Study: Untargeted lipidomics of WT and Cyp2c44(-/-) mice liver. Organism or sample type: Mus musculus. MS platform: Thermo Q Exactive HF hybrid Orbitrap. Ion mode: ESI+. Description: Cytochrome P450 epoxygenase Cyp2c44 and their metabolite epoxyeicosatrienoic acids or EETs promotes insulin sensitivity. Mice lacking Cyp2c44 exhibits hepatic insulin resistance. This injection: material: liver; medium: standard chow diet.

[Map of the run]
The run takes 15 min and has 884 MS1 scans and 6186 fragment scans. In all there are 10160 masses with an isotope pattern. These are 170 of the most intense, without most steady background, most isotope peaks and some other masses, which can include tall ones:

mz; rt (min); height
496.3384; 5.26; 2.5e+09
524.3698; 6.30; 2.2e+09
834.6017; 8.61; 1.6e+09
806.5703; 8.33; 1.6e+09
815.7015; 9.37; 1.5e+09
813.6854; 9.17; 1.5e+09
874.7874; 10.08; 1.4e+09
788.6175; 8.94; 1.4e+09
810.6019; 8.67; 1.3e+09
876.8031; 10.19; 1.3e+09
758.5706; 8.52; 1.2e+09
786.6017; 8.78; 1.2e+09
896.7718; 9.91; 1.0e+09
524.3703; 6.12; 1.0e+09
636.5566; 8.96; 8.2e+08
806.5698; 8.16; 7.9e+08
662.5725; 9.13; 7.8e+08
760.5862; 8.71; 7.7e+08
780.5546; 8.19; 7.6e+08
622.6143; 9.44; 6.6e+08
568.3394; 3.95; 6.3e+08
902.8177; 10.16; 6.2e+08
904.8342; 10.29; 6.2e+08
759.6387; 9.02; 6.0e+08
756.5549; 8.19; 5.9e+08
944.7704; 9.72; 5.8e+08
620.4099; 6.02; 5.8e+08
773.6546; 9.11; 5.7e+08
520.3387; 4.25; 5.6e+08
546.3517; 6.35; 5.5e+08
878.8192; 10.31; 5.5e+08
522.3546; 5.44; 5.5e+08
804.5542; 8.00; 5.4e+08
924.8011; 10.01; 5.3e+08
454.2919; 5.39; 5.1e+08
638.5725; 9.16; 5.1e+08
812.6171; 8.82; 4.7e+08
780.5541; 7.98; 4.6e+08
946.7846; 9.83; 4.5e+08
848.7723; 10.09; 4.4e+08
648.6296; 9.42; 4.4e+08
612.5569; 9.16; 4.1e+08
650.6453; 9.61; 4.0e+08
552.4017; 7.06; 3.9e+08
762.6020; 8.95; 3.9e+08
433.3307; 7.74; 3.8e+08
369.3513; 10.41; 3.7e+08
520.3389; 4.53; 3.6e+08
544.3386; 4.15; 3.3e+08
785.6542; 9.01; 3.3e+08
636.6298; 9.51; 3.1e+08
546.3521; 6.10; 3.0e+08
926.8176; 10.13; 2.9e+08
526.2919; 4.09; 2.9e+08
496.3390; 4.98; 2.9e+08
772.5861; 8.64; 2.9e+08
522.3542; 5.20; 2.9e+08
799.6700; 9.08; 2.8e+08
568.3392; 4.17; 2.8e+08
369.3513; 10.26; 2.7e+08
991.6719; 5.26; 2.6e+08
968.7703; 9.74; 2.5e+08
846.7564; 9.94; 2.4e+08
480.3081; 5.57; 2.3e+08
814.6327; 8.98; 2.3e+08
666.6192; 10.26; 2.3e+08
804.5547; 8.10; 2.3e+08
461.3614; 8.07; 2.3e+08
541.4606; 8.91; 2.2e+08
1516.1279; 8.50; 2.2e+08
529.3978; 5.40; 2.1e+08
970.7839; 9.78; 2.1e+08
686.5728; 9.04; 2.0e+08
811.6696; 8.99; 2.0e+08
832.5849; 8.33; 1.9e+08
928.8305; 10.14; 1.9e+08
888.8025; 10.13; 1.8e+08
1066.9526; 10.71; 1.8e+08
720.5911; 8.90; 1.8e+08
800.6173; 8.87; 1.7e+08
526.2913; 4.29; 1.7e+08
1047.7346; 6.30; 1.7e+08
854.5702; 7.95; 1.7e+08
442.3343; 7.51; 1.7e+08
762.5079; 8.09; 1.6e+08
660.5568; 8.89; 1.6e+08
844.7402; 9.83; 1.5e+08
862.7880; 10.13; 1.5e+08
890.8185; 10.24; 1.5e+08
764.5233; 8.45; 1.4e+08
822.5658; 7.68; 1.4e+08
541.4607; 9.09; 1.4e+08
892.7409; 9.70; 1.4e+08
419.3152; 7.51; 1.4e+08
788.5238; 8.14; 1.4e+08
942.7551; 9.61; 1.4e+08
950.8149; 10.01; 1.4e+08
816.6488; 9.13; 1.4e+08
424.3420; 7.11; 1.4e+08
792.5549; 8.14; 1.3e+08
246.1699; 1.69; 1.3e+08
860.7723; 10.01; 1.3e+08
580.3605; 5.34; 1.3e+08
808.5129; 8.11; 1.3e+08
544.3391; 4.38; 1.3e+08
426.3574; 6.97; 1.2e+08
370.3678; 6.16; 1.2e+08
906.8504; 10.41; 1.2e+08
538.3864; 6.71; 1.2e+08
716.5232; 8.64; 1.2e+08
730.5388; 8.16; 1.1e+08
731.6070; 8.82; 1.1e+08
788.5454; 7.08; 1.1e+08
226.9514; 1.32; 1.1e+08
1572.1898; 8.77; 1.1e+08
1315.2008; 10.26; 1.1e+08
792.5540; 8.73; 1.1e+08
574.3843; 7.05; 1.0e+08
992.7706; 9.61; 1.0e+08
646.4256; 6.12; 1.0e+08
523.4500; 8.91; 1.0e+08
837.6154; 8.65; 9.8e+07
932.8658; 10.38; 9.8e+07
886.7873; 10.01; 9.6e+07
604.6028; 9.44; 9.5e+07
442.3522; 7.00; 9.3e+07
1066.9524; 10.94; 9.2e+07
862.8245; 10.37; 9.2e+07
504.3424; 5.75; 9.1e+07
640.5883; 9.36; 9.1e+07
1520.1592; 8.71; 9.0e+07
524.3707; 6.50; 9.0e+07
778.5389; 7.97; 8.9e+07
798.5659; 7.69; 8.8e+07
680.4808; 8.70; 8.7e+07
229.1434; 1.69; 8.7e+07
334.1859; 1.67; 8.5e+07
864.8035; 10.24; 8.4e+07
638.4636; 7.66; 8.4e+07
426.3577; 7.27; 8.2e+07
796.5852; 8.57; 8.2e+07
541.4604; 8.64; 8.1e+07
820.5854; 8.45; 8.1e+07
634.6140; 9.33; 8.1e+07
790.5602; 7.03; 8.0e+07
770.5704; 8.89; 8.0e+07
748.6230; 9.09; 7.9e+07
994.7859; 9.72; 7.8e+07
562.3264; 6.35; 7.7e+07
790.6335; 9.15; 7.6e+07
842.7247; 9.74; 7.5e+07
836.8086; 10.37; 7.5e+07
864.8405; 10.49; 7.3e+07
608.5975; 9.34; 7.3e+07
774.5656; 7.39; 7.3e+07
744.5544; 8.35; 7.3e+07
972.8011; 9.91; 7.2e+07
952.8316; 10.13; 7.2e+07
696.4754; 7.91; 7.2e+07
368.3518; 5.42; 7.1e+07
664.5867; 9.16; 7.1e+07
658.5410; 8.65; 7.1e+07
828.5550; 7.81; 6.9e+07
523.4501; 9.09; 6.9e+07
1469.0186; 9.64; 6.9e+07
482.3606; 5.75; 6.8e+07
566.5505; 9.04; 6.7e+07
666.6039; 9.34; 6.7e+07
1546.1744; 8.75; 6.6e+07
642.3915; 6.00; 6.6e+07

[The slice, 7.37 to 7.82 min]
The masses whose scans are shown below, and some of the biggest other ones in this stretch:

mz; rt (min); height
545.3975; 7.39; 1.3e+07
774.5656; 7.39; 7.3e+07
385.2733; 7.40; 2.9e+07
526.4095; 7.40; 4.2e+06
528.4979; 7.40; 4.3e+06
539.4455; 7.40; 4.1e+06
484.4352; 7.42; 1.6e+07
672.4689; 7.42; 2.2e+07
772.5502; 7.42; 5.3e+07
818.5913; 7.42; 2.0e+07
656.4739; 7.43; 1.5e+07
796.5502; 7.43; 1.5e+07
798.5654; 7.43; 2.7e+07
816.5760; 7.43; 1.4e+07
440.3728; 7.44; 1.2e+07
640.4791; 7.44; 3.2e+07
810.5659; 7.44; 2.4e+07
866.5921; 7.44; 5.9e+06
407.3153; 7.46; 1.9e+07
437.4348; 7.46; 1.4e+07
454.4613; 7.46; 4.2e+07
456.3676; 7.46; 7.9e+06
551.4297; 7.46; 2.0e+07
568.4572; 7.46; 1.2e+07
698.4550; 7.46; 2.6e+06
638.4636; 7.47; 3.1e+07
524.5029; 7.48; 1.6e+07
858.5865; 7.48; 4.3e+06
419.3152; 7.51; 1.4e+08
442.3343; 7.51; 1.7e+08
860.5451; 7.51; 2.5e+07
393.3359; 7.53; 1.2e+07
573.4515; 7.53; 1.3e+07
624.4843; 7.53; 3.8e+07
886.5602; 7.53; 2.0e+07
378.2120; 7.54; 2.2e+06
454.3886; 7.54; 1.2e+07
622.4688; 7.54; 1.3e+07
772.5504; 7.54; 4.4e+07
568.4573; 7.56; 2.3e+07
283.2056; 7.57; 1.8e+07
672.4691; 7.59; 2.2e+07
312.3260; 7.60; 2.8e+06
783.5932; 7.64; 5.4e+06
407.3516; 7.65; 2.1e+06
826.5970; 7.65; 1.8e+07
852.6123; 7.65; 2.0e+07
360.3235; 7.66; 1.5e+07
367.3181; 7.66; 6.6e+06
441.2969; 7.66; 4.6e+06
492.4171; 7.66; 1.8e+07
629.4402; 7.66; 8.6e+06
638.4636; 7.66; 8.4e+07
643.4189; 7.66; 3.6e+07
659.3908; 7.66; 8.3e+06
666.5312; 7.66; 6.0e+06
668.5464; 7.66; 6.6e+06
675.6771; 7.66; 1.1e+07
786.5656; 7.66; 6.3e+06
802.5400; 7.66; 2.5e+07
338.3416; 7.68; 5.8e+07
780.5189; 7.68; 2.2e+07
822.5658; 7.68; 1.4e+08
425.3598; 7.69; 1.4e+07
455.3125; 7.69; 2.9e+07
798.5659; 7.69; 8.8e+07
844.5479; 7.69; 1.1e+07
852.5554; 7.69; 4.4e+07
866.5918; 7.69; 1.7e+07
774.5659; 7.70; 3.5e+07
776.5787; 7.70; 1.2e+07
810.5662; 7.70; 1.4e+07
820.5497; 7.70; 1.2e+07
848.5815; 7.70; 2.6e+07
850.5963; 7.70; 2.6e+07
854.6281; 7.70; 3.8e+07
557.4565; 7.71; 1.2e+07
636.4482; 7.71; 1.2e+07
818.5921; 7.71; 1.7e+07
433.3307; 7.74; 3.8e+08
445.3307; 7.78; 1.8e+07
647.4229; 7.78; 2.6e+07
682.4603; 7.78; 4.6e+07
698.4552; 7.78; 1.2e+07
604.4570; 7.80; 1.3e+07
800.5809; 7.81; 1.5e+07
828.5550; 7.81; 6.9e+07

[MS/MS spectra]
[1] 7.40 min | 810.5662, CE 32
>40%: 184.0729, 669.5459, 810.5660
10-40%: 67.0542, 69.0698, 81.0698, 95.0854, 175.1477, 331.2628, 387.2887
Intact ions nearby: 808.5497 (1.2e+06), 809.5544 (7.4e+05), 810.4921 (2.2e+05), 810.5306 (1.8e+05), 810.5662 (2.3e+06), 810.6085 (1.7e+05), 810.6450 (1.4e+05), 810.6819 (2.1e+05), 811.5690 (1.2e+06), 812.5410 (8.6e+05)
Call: Best ion formula, uncertain: C45H81NO9P+.
Fragment ions:
- m/z 810.5660 precursor
- m/z 669.5459 C43H73O5+ (C2H8NO4P lost)
- m/z 387.2887 C25H39O3+
- m/z 331.2628 C22H35O2+
- m/z 184.0729 C5H15NO4P+
- m/z 175.1477 C13H19+
- m/z 95.0854 C7H11+
- m/z 81.0698 C6H9+
- m/z 69.0698 C5H9+
- m/z 67.0542 C5H7+

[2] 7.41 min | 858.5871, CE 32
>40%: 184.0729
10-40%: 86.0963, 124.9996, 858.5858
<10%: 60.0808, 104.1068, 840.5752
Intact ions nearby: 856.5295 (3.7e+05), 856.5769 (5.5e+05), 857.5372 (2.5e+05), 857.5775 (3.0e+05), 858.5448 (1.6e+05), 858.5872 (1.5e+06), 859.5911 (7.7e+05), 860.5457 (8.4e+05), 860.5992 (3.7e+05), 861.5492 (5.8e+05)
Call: Ion C46H85NO11P+, likely [M+H]+ of C46H84NO11P; structure open.
Structure candidates for C46H84NO11P [M+H]+, most likely first:
- CCC=CCC(C=CC1C2CC(OO2)C1CC=CCCCC(=O)OC(COCCCCCCCCCCCCCCCCCC)COP(=O)([O-])OCC[N+](C)(C)C)OO, p=0.05
- CCCCCCCCCCCCCCCCCC(=O)OCC(COP(=O)([O-])OCC[N+](C)(C)C)OC(=O)CCCC=CCC1C(O)CC(=O)C1C=CC(O)CCCCC, p=0.04
- something else, p=0.91
Fragment ions:
- m/z 858.5858 precursor
- m/z 840.5752 C46H83NO10P+ (H2O lost)
- m/z 184.0729 C5H15NO4P+
- m/z 124.9996 C2H6O4P+
- m/z 86.0963 C5H12N+
- m/z 60.0808 C3H10N+

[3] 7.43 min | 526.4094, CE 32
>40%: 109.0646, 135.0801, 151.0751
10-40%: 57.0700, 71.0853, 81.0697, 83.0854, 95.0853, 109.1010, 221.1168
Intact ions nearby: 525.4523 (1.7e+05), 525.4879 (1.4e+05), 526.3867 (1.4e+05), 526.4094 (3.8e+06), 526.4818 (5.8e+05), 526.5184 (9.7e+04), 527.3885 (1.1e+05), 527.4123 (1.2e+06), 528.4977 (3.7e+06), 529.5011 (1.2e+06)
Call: Ion C30H56NO6+, likely [M+NH4]+ of C30H52O6; structure open.
Fragment ions:
- m/z 221.1168 C13H17O3+
- m/z 151.0751 C9H11O2+
- m/z 135.0801 C9H11O+
- m/z 109.1010 C8H13+
- m/z 109.0646 C7H9O+
- m/z 95.0853 C7H11+
- m/z 83.0854 C6H11+
- m/z 81.0697 C6H9+
- m/z 71.0853 C5H11+
- m/z 57.0700 C4H9+

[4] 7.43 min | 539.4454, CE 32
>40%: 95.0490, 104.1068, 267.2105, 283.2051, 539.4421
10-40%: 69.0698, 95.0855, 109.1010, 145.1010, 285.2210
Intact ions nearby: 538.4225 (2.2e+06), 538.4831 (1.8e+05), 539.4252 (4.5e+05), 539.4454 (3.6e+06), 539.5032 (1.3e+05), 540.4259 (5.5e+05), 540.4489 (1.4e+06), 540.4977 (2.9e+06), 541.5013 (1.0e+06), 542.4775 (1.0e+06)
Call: Tentative formulas, best first: C31H59N2O5+ 0.16. Low-mass fragments fit 145.1010 C11H13+, 109.1010 C8H13+, 104.1068 C5H14NO+, 95.0855 C7H11+, 69.0698 C5H9+. Possible markers: 104.1068 (choline).

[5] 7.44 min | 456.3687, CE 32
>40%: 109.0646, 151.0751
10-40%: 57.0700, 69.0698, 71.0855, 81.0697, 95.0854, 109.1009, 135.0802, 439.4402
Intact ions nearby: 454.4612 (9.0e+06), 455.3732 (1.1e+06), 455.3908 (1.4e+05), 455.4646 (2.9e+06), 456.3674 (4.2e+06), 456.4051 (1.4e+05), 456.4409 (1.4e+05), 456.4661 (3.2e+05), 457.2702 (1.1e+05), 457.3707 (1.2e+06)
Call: Ion C26H50NO5+, likely [M+NH4]+ of C26H46O5; structure open.
Fragment ions:
- m/z 151.0751 C9H11O2+
- m/z 135.0802 C9H11O+
- m/z 109.1009 C8H13+
- m/z 109.0646 C7H9O+
- m/z 95.0854 C7H11+
- m/z 81.0697 C6H9+
- m/z 71.0855 C5H11+
- m/z 69.0698 C5H9+
- m/z 57.0700 C4H9+

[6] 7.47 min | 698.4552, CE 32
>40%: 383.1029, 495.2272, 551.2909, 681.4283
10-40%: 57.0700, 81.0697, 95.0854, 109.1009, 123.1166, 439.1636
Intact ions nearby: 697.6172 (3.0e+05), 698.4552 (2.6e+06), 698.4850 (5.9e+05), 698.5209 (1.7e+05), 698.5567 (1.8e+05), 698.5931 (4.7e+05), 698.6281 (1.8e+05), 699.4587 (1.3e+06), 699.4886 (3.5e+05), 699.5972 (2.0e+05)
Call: Precursor loses NH3 to 681.4283. Low-mass fragments fit 109.1009 C8H13+, 95.0854 C7H11+, 81.0697 C6H9+, 57.0700 C4H9+.

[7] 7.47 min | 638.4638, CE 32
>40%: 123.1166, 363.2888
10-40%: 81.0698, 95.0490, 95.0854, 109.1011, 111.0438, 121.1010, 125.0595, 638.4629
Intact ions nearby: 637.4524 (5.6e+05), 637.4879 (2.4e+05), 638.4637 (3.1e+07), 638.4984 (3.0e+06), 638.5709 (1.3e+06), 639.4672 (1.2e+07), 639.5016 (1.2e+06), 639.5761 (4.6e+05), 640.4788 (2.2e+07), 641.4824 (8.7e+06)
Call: Ion C36H64NO8+, likely [M+NH4]+ of C36H60O8; structure open.
Fragment ions:
- m/z 638.4629 precursor
- m/z 363.2888 C23H39O3+
- m/z 125.0595 C7H9O2+
- m/z 111.0438 C6H7O2+
- m/z 109.1011 C8H13+
- m/z 95.0854 C7H11+
- m/z 95.0490 C6H7O+
- m/z 81.0698 C6H9+

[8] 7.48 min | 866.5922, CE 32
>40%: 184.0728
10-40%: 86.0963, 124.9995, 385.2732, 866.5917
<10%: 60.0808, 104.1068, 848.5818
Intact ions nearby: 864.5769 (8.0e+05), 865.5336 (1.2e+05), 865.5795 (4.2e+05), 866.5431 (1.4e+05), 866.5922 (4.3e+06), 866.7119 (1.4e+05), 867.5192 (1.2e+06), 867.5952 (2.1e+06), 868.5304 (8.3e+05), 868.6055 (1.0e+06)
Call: Tentatively the lipid PC 40:6;O2 (C48H84NO10P, [M+H]+).
Fragment ions:
- m/z 866.5917 precursor
- m/z 848.5818 C48H83NO9P+ (H2O lost)
- m/z 184.0728 C5H15NO4P+
- m/z 124.9995 C2H6O4P+
- m/z 86.0963 C5H12N+
- m/z 60.0808 C3H10N+

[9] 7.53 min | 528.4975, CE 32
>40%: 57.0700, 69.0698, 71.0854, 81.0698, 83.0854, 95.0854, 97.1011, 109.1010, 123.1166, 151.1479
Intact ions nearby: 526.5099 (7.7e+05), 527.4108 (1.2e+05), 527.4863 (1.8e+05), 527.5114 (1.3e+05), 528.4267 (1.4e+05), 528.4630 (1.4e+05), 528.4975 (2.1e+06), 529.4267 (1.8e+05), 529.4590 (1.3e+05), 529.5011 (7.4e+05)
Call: Tentative formulas, best first: C32H66NO4+ 0.86. If right, neutral C32H62O4, [M+NH4]+. If C32H66NO4+: peaks explained: 151.1479 C11H19+, 109.1010 C8H13+, 97.1011 C7H13+, 95.0854 C7H11+, 83.0854 C6H11+, 81.0698 C6H9+, 71.0854 C5H11+, 69.0698 C5H9+, 57.0700 C4H9+.

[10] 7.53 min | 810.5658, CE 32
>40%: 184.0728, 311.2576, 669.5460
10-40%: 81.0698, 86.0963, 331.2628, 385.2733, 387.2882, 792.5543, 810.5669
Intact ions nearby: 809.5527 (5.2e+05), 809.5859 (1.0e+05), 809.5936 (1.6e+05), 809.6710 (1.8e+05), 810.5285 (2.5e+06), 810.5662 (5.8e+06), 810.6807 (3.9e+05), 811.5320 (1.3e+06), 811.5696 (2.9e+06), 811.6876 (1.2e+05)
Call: Best ion formula, uncertain: C45H81NO9P+.
Fragment ions:
- m/z 810.5669 precursor
- m/z 792.5543 C45H79NO8P+ (H2O lost)
- m/z 669.5460 C43H73O5+ (C2H8NO4P lost)
- m/z 387.2882 C25H39O3+
- m/z 385.2733 C25H37O3+
- m/z 331.2628 C22H35O2+
- m/z 311.2576 C19H35O3+
- m/z 184.0728 C5H15NO4P+
- m/z 86.0963 C5H12N+
- m/z 81.0698 C6H9+

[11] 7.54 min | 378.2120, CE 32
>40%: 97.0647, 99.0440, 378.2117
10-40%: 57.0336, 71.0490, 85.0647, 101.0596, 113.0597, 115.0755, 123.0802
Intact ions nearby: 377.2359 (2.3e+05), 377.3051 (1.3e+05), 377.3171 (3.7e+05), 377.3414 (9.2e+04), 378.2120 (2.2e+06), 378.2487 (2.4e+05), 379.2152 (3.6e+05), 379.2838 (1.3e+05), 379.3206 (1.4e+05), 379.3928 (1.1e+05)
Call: Ion C17H32NO8+, likely [M+NH4]+ of C17H28O8; structure open. A better scan would help confirm this.
Fragment ions:
- m/z 378.2117 precursor
- m/z 115.0755 C6H11O2+
- m/z 113.0597 C6H9O2+
- m/z 101.0596 C5H9O2+
- m/z 99.0440 C5H7O2+
- m/z 97.0647 C6H9O+
- m/z 85.0647 C5H9O+
- m/z 71.0490 C4H7O+
- m/z 57.0336 C3H5O+

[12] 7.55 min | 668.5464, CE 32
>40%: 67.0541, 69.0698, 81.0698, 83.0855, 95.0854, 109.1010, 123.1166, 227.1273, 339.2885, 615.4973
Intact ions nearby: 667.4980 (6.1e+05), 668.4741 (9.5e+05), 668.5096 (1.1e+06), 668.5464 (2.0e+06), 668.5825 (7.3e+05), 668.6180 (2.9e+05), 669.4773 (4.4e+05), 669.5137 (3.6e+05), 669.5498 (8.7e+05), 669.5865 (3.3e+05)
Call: Best ion formula, uncertain: C39H74NO7+. The spectrum may be mixed.
Fragment ions:
- m/z 615.4973 C39H67O5+ (2 H2O + NH3 lost)
- m/z 339.2885 C21H39O3+
- m/z 227.1273 C12H19O4+
- m/z 109.1010 C8H13+
- m/z 95.0854 C7H11+
- m/z 83.0855 C6H11+
- m/z 81.0698 C6H9+
- m/z 69.0698 C5H9+
- m/z 67.0541 C5H7+

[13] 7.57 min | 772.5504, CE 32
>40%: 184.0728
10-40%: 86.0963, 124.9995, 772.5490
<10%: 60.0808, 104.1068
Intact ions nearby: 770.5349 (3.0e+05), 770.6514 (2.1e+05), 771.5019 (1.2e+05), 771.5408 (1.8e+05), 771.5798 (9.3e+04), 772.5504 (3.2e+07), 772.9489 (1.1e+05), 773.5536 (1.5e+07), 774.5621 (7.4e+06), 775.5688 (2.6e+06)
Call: Likely the lipid PC 34:3;O (C42H78NO9P, [M+H]+).
Fragment ions:
- m/z 772.5490 precursor
- m/z 184.0728 C5H15NO4P+
- m/z 124.9995 C2H6O4P+
- m/z 86.0963 C5H12N+
- m/z 60.0808 C3H10N+

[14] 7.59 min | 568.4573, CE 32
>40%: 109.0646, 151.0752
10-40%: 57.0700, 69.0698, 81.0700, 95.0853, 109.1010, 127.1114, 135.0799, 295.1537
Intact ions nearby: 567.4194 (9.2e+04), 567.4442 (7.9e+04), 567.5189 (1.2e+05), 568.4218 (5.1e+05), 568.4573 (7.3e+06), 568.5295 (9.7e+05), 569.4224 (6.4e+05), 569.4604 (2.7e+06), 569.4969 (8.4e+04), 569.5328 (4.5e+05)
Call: Best ion formula, uncertain: C33H62NO6+.
Fragment ions:
- m/z 295.1537 C16H23O5+
- m/z 151.0752 C9H11O2+
- m/z 135.0799 C9H11O+
- m/z 127.1114 C8H15O+
- m/z 109.1010 C8H13+
- m/z 109.0646 C7H9O+
- m/z 95.0853 C7H11+
- m/z 81.0700 C6H9+
- m/z 69.0698 C5H9+
- m/z 57.0700 C4H9+

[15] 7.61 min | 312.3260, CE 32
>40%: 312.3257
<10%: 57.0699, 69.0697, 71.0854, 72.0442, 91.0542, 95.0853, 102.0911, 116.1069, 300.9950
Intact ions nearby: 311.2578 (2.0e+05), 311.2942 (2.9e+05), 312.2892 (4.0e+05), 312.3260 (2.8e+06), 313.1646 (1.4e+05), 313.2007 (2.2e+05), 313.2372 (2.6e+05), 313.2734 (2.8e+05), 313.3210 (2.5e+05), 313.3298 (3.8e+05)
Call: Ion C20H42NO+, likely [M+H]+ of C20H41NO; structure open.
Fragment ions:
- m/z 312.3257 precursor
- m/z 116.1069 C6H14NO+ (C14H28 lost)
- m/z 102.0911 C5H12NO+
- m/z 95.0853 C7H11+
- m/z 72.0442 C3H6NO+
- m/z 71.0854 C5H11+
- m/z 69.0697 C5H9+
- m/z 57.0699 C4H9+

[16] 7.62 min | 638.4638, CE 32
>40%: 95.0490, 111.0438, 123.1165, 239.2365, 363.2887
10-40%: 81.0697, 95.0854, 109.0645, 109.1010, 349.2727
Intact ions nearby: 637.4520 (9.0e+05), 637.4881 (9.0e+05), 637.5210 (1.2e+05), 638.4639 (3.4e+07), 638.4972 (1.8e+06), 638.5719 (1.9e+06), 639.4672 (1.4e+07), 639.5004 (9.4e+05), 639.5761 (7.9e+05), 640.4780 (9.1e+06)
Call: Ion C36H64NO8+, likely [M+NH4]+ of C36H60O8; structure open.
Fragment ions:
- m/z 363.2887 C23H39O3+
- m/z 349.2727 C22H37O3+
- m/z 239.2365 C16H31O+
- m/z 111.0438 C6H7O2+
- m/z 109.1010 C8H13+
- m/z 109.0645 C7H9O+
- m/z 95.0854 C7H11+
- m/z 95.0490 C6H7O+
- m/z 81.0697 C6H9+

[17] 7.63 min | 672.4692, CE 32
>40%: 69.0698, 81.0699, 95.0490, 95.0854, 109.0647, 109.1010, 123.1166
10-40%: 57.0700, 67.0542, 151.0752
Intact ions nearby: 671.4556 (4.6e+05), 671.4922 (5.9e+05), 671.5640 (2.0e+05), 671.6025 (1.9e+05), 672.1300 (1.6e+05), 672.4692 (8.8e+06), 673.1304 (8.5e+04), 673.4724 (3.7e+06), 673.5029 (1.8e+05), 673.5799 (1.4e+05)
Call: Best ion formula, uncertain: C36H66NO10+.
Fragment ions:
- m/z 151.0752 C9H11O2+
- m/z 109.1010 C8H13+
- m/z 109.0647 C7H9O+
- m/z 95.0854 C7H11+
- m/z 95.0490 C6H7O+
- m/z 81.0699 C6H9+
- m/z 69.0698 C5H9+
- m/z 67.0542 C5H7+
- m/z 57.0700 C4H9+

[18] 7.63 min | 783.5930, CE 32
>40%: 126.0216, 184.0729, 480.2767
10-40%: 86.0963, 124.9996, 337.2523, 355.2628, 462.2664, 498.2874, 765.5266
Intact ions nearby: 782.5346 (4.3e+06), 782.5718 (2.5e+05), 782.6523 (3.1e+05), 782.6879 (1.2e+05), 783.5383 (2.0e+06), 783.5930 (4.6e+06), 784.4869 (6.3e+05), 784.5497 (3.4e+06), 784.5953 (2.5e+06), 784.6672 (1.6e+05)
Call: Low-mass fragments fit 86.0963 C5H12N+.

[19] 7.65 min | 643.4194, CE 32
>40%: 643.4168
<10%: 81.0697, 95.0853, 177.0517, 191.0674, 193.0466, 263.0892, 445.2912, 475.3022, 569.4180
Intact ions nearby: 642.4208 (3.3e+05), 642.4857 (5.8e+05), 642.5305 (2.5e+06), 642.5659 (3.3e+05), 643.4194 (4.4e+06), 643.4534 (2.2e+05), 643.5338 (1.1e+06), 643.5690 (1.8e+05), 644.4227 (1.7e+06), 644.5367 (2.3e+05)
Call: Elutes with scan 16, and the two masses fit one molecule, C36H60O8, as [M+NH4]+ there and [M+Na]+ here. So this ion is probably C36H60NaO8+.
Fragment ions:
- m/z 643.4168 precursor
- m/z 193.0466 C8H10NaO4+
- m/z 191.0674 C9H12NaO3+
- m/z 177.0517 C8H10NaO3+
- m/z 95.0853 C7H11+
- m/z 81.0697 C6H9+

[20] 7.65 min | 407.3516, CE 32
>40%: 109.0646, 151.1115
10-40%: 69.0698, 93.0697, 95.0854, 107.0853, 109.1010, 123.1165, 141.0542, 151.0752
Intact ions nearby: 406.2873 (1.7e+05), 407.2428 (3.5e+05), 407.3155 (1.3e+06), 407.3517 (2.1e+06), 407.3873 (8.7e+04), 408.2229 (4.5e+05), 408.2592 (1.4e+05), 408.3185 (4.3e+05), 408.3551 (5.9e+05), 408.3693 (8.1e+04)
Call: Best ion formula, uncertain: C26H47O3+.
Fragment ions:
- m/z 151.1115 C10H15O+
- m/z 151.0752 C9H11O2+
- m/z 141.0542 C7H9O3+
- m/z 109.1010 C8H13+
- m/z 109.0646 C7H9O+
- m/z 107.0853 C8H11+
- m/z 95.0854 C7H11+
- m/z 93.0697 C7H9+
- m/z 69.0698 C5H9+

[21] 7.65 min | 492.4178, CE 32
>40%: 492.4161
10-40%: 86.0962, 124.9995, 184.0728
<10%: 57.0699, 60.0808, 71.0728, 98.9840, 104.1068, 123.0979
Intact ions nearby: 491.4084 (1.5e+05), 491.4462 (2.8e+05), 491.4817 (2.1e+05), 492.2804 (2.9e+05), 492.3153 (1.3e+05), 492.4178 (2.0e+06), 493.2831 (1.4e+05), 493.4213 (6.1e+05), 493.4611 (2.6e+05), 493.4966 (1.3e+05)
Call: Ion formula C27H59NO4P+; adduct and structure open.
Fragment ions:
- m/z 492.4161 precursor
- m/z 184.0728 C5H15NO4P+
- m/z 124.9995 C2H6O4P+
- m/z 98.9840 H4O4P+
- m/z 86.0962 C5H12N+
- m/z 60.0808 C3H10N+

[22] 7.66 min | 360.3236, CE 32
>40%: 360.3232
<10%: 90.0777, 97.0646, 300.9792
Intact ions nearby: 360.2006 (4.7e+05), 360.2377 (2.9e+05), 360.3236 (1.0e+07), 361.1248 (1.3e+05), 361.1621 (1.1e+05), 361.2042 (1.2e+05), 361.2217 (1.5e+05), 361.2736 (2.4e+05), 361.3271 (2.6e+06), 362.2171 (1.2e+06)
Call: Ion formula C22H43NNaO+; adduct and structure open. Another ion of the same compound would help confirm this.

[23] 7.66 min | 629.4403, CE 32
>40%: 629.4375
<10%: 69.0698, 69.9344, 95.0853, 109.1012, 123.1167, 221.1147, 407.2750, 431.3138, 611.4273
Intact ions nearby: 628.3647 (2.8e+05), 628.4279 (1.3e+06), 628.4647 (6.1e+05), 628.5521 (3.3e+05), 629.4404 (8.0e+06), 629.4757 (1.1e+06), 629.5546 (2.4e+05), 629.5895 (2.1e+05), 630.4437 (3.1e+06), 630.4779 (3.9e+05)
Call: Ion C36H62NaO7+, likely [M+Na]+ of C36H62O7; structure open. Another ion of the same compound would help confirm this.
Fragment ions:
- m/z 629.4375 precursor
- m/z 611.4273 C36H60NaO6+ (H2O lost)
- m/z 407.2750 C22H40NaO5+
- m/z 221.1147 C11H18NaO3+
- m/z 109.1012 C8H13+
- m/z 95.0853 C7H11+
- m/z 69.0698 C5H9+

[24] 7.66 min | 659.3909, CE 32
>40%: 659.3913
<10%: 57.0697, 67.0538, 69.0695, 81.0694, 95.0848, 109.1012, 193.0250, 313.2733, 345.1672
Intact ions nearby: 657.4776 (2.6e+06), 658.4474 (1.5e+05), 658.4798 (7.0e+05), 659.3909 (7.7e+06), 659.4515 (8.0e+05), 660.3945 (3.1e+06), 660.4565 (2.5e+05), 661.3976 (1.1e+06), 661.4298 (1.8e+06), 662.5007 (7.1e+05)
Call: Appears at about the same time as scan 16, and together they fit one molecule, C36H60O8, as [M+NH4]+ there and [M+K]+ here. The ion is then C36H60KO8+.
Fragment ions:
- m/z 659.3913 precursor
- m/z 313.2733 C19H37O3+
- m/z 193.0250 C8H10KO3+
- m/z 109.1012 C8H13+
- m/z 95.0848 C7H11+
- m/z 81.0694 C6H9+
- m/z 69.0695 C5H9+
- m/z 67.0538 C5H7+
- m/z 57.0697 C4H9+

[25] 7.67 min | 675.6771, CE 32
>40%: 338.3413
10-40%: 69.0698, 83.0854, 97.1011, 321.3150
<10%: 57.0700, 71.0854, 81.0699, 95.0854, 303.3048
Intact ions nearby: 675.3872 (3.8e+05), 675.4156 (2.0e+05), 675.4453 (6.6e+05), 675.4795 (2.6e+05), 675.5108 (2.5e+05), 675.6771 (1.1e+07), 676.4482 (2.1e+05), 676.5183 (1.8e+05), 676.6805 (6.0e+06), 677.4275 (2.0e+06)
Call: Appears at about the same time as scan 22, and the two masses fit one molecule, C22H43NO, as [M+Na]+ there and [2M+H]+ here. The ion is then C44H87N2O2+.
Fragment ions:
- m/z 338.3413 C22H44NO+
- m/z 321.3150 C22H41O+
- m/z 303.3048 C22H39+
- m/z 97.1011 C7H13+
- m/z 95.0854 C7H11+
- m/z 83.0854 C6H11+
- m/z 81.0699 C6H9+
- m/z 71.0854 C5H11+
- m/z 69.0698 C5H9+
- m/z 57.0700 C4H9+

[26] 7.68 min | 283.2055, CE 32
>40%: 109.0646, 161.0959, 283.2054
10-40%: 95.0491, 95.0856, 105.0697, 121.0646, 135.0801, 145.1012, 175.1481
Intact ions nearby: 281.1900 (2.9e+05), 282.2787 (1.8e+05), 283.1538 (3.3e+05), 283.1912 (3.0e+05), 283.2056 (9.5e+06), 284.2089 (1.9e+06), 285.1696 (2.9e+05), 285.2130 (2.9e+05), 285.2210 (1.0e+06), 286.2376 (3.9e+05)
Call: Ion formula C20H27O+; adduct and structure open.
Fragment ions:
- m/z 283.2054 precursor
- m/z 175.1481 C13H19+ (C7H8O lost)
- m/z 161.0959 C11H13O+ (C9H14 lost)
- m/z 145.1012 C11H13+ (C9H14O lost)
- m/z 135.0801 C9H11O+ (C11H16 lost)
- m/z 121.0646 C8H9O+ (C12H18 lost)
- m/z 109.0646 C7H9O+ (C13H18 lost)
- m/z 105.0697 C8H9+ (C12H18O lost)
- m/z 95.0856 C7H11+ (C13H16O lost)
- m/z 95.0491 C6H7O+ (C14H20 lost)

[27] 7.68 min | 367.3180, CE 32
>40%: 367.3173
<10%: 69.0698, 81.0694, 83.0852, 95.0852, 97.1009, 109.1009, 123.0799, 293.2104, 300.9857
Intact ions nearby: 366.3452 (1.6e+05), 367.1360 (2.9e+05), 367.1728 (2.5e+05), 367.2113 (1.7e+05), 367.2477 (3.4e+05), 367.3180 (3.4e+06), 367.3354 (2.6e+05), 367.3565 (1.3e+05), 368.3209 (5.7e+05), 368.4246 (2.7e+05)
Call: Low-mass fragments fit 109.1009 C8H13+, 97.1009 C7H13+, 95.0852 C7H11+, 83.0852 C6H11+, 81.0694 C6H9+, 69.0698 C5H9+.

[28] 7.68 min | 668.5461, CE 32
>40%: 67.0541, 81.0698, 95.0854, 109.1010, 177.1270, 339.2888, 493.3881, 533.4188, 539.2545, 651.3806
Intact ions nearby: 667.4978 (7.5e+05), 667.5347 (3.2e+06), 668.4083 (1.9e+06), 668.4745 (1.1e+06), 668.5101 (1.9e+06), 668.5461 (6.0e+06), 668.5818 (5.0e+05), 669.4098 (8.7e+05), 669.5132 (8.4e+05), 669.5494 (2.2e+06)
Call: Best ion formula, uncertain: C39H74NO7+. The spectrum may be mixed.
Structure candidates for C39H70O7 [M+NH4]+, most likely first:
- calamistrin B, CCCCCCCCCCCCC(O)C1CCC(C(CC(O)CCCCCCCCCCCCC2=CC(C)OC2=O)OC(C)=O)O1, p=0.39
- something else, p=0.61
Fragment ions:
- m/z 493.3881 C30H53O5+ (C9H21NO2 lost)
- m/z 339.2888 C21H39O3+
- m/z 177.1270 C12H17O+
- m/z 109.1010 C8H13+
- m/z 95.0854 C7H11+
- m/z 81.0698 C6H9+
- m/z 67.0541 C5H7+

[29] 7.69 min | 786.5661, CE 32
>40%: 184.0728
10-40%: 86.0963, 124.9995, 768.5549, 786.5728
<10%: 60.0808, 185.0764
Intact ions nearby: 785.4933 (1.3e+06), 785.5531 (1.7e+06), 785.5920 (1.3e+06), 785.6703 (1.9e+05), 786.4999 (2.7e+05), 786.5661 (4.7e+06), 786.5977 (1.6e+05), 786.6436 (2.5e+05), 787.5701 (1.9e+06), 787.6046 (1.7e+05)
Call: Best ion formula, uncertain: C43H81NO9P+.
Fragment ions:
- m/z 768.5549 C43H79NO8P+ (H2O lost)
- m/z 184.0728 C5H15NO4P+
- m/z 124.9995 C2H6O4P+
- m/z 86.0963 C5H12N+
- m/z 60.0808 C3H10N+

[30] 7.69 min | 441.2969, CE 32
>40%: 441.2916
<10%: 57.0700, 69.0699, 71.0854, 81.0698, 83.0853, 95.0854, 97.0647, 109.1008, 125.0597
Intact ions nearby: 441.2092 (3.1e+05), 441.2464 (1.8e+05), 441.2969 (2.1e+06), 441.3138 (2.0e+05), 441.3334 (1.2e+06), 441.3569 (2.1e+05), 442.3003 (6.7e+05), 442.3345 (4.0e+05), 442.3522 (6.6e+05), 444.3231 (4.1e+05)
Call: Low-mass fragments fit 109.1008 C8H13+, 95.0854 C7H11+, 83.0853 C6H11+, 81.0698 C6H9+, 71.0854 C5H11+, 69.0699 C5H9+, 57.0700 C4H9+.

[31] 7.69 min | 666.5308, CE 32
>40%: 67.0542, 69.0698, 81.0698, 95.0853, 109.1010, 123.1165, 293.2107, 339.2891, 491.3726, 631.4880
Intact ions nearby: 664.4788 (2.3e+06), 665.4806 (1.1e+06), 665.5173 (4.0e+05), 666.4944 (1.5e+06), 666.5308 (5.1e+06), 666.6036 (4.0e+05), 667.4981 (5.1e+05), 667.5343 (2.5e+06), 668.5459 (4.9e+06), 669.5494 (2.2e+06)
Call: Best ion formula, uncertain: C39H72NO7+.
Fragment ions:
- m/z 631.4880 C39H67O6+ (H2O + NH3 lost)
- m/z 491.3726 C30H51O5+ (C9H21NO2 lost)
- m/z 339.2891 C21H39O3+
- m/z 293.2107 C18H29O3+
- m/z 109.1010 C8H13+
- m/z 95.0853 C7H11+
- m/z 81.0698 C6H9+
- m/z 69.0698 C5H9+
- m/z 67.0542 C5H7+

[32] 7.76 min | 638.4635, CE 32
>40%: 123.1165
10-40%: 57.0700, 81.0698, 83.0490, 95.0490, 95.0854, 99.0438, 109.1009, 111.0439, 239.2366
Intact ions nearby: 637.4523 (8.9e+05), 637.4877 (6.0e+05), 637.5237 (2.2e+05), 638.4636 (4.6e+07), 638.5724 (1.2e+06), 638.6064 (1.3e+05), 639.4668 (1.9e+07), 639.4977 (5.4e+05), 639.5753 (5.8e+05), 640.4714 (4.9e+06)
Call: Ion C36H64NO8+, likely [M+NH4]+ of C36H60O8; structure open.
Fragment ions:
- m/z 239.2366 C16H31O+
- m/z 111.0439 C6H7O2+
- m/z 109.1009 C8H13+
- m/z 99.0438 C5H7O2+
- m/z 95.0854 C7H11+
- m/z 95.0490 C6H7O+
- m/z 83.0490 C5H7O+
- m/z 81.0698 C6H9+
- m/z 57.0700 C4H9+

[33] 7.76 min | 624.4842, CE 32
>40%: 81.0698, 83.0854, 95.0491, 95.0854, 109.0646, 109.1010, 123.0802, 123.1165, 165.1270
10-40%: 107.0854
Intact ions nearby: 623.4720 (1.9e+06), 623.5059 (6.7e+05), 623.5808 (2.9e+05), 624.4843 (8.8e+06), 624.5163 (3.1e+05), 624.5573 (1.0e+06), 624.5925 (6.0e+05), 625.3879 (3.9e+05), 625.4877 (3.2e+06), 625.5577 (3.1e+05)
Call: Ion C36H66NO7+, likely [M+NH4]+ of C36H62O7; structure open.
Fragment ions:
- m/z 165.1270 C11H17O+
- m/z 109.1010 C8H13+
- m/z 109.0646 C7H9O+
- m/z 107.0854 C8H11+
- m/z 95.0854 C7H11+
- m/z 95.0491 C6H7O+
- m/z 83.0854 C6H11+
- m/z 81.0698 C6H9+

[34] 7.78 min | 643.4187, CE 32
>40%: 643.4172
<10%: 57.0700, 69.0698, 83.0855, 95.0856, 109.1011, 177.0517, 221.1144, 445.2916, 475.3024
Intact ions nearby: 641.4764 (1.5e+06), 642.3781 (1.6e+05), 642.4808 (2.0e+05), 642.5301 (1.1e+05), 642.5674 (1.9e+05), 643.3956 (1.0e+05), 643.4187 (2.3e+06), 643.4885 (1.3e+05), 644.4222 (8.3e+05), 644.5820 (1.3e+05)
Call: Elutes with scan 16, and together they fit one molecule, C36H60O8, as [M+NH4]+ there and [M+Na]+ here. The ion is then C36H60NaO8+.
Structure candidates for C36H60O8 [M+Na]+, most likely first:
- COC1=CC(C)=CC(C)C(O)C(C)CC(C)=CC=CC(OC)C(C(C)C(O)C(C)C2CC(OC)C(C)C(C(C)C)O2)OC1=O, p=0.17
- something else, p=0.83
Fragment ions:
- m/z 643.4172 precursor
- m/z 221.1144 C11H18NaO3+
- m/z 177.0517 C8H10NaO3+
- m/z 109.1011 C8H13+
- m/z 95.0856 C7H11+
- m/z 83.0855 C6H11+
- m/z 69.0698 C5H9+
- m/z 57.0700 C4H9+

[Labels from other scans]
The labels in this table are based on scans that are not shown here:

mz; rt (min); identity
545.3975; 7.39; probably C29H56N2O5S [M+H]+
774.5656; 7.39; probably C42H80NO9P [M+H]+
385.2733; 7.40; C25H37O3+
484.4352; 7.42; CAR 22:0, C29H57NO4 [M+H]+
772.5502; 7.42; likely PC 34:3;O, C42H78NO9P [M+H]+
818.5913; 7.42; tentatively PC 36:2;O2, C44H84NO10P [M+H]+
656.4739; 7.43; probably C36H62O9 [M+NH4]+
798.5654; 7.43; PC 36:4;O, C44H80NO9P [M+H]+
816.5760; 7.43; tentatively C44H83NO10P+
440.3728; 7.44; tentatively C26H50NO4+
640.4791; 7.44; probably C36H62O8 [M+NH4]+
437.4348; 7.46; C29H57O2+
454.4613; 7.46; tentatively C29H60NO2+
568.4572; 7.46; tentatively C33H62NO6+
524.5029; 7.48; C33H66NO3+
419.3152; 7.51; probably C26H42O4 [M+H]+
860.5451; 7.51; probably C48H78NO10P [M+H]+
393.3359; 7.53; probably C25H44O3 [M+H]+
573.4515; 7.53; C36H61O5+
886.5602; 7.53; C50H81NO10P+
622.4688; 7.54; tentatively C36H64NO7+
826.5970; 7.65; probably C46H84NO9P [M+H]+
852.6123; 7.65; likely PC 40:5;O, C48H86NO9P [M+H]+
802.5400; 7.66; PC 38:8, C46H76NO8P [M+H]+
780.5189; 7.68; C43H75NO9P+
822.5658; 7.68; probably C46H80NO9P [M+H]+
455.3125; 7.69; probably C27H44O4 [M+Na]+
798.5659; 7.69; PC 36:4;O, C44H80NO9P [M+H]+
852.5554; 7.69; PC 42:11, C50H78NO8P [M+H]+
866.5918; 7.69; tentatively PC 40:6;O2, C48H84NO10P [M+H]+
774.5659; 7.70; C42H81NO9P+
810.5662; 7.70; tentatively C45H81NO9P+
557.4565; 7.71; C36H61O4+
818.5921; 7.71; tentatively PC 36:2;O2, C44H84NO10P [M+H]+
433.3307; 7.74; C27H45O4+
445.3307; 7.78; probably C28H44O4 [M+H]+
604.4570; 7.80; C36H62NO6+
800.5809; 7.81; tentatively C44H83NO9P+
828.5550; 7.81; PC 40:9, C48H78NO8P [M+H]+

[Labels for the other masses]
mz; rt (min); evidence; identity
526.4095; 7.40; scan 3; probably C30H52O6 [M+NH4]+
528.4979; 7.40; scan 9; no label
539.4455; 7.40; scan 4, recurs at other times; no label (perhaps background, or a peak's tail)
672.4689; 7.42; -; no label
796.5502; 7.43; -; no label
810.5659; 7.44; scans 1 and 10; tentatively C45H81NO9P+
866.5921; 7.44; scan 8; tentatively PC 40:6;O2, C48H84NO10P [M+H]+
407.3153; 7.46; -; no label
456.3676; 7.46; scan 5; probably C26H46O5 [M+NH4]+
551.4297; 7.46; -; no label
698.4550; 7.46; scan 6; no label
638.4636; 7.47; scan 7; probably C36H60O8 [M+NH4]+
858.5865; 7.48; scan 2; probably C46H84NO11P [M+H]+
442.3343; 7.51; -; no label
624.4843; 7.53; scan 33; probably C36H62O7 [M+NH4]+
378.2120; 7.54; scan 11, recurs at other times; probably C17H28O8 [M+NH4]+ (perhaps background, or a peak's tail)
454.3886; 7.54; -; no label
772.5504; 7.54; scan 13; likely PC 34:3;O, C42H78NO9P [M+H]+
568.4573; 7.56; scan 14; tentatively C33H62NO6+
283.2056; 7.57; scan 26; C20H27O+
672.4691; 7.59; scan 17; tentatively C36H66NO10+
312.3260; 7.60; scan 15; probably C20H41NO [M+H]+
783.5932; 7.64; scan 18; no label
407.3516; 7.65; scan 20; tentatively C26H47O3+
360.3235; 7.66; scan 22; probably C22H43NNaO+, which with 338.3416 and 675.6771 fits [M+Na]+ of C22H43NO
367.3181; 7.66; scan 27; no label
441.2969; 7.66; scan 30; no label
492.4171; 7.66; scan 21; C27H59NO4P+
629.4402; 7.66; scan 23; probably C36H62O7 [M+Na]+
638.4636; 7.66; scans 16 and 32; probably C36H60O8 [M+NH4]+
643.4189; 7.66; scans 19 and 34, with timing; probably [M+Na]+ of the molecule that gives 638.4636 (C36H60O8)
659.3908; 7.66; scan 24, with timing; probably [M+K]+ of the molecule that gives 638.4636 (C36H60O8)
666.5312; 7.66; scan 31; tentatively C39H72NO7+
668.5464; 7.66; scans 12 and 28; tentatively C39H74NO7+ (the spectrum may be mixed)
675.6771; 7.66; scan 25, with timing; probably [2M+H]+ of the molecule that gives 360.3235 (C22H43NO)
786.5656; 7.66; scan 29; tentatively C43H81NO9P+
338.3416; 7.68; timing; probably [M+H]+ of the molecule that gives 360.3235 (C22H43NO)
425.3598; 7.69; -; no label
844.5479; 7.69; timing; probably [M+Na]+ of the molecule that gives 822.5658 (C46H80NO9P)
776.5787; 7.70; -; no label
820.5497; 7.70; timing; probably [M+Na]+ of the molecule that gives 798.5659 (PC 36:4;O)
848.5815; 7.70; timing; probably [M+H-H2O]+ of the molecule that gives 866.5918 (tentatively PC 40:6;O2)
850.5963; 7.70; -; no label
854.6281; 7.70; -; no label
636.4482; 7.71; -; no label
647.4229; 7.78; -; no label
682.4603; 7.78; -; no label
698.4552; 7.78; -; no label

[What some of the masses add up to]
- At 7.66 min, 3 masses probably come from one molecule, C36H60O8: 638.4636 [M+NH4]+, 643.4189 [M+Na]+ and 659.3908 [M+K]+.
- At 7.66 min, 3 masses probably come from one molecule, C22H43NO: 360.3235 [M+Na]+, 338.3416 [M+H]+ and 675.6771 [2M+H]+.
- At 7.68 min, 2 masses probably come from one molecule, C46H80NO9P: 822.5658 [M+H]+ and 844.5479 [M+Na]+.
- At 7.69 min, 2 masses probably come from one molecule, PC 36:4;O (C44H80NO9P): 798.5659 [M+H]+ and 820.5497 [M+Na]+.
- At 7.69 min, 2 masses probably come from one molecule, tentatively PC 40:6;O2 (C48H84NO10P): 866.5918 [M+H]+ and 848.5815 [M+H-H2O]+.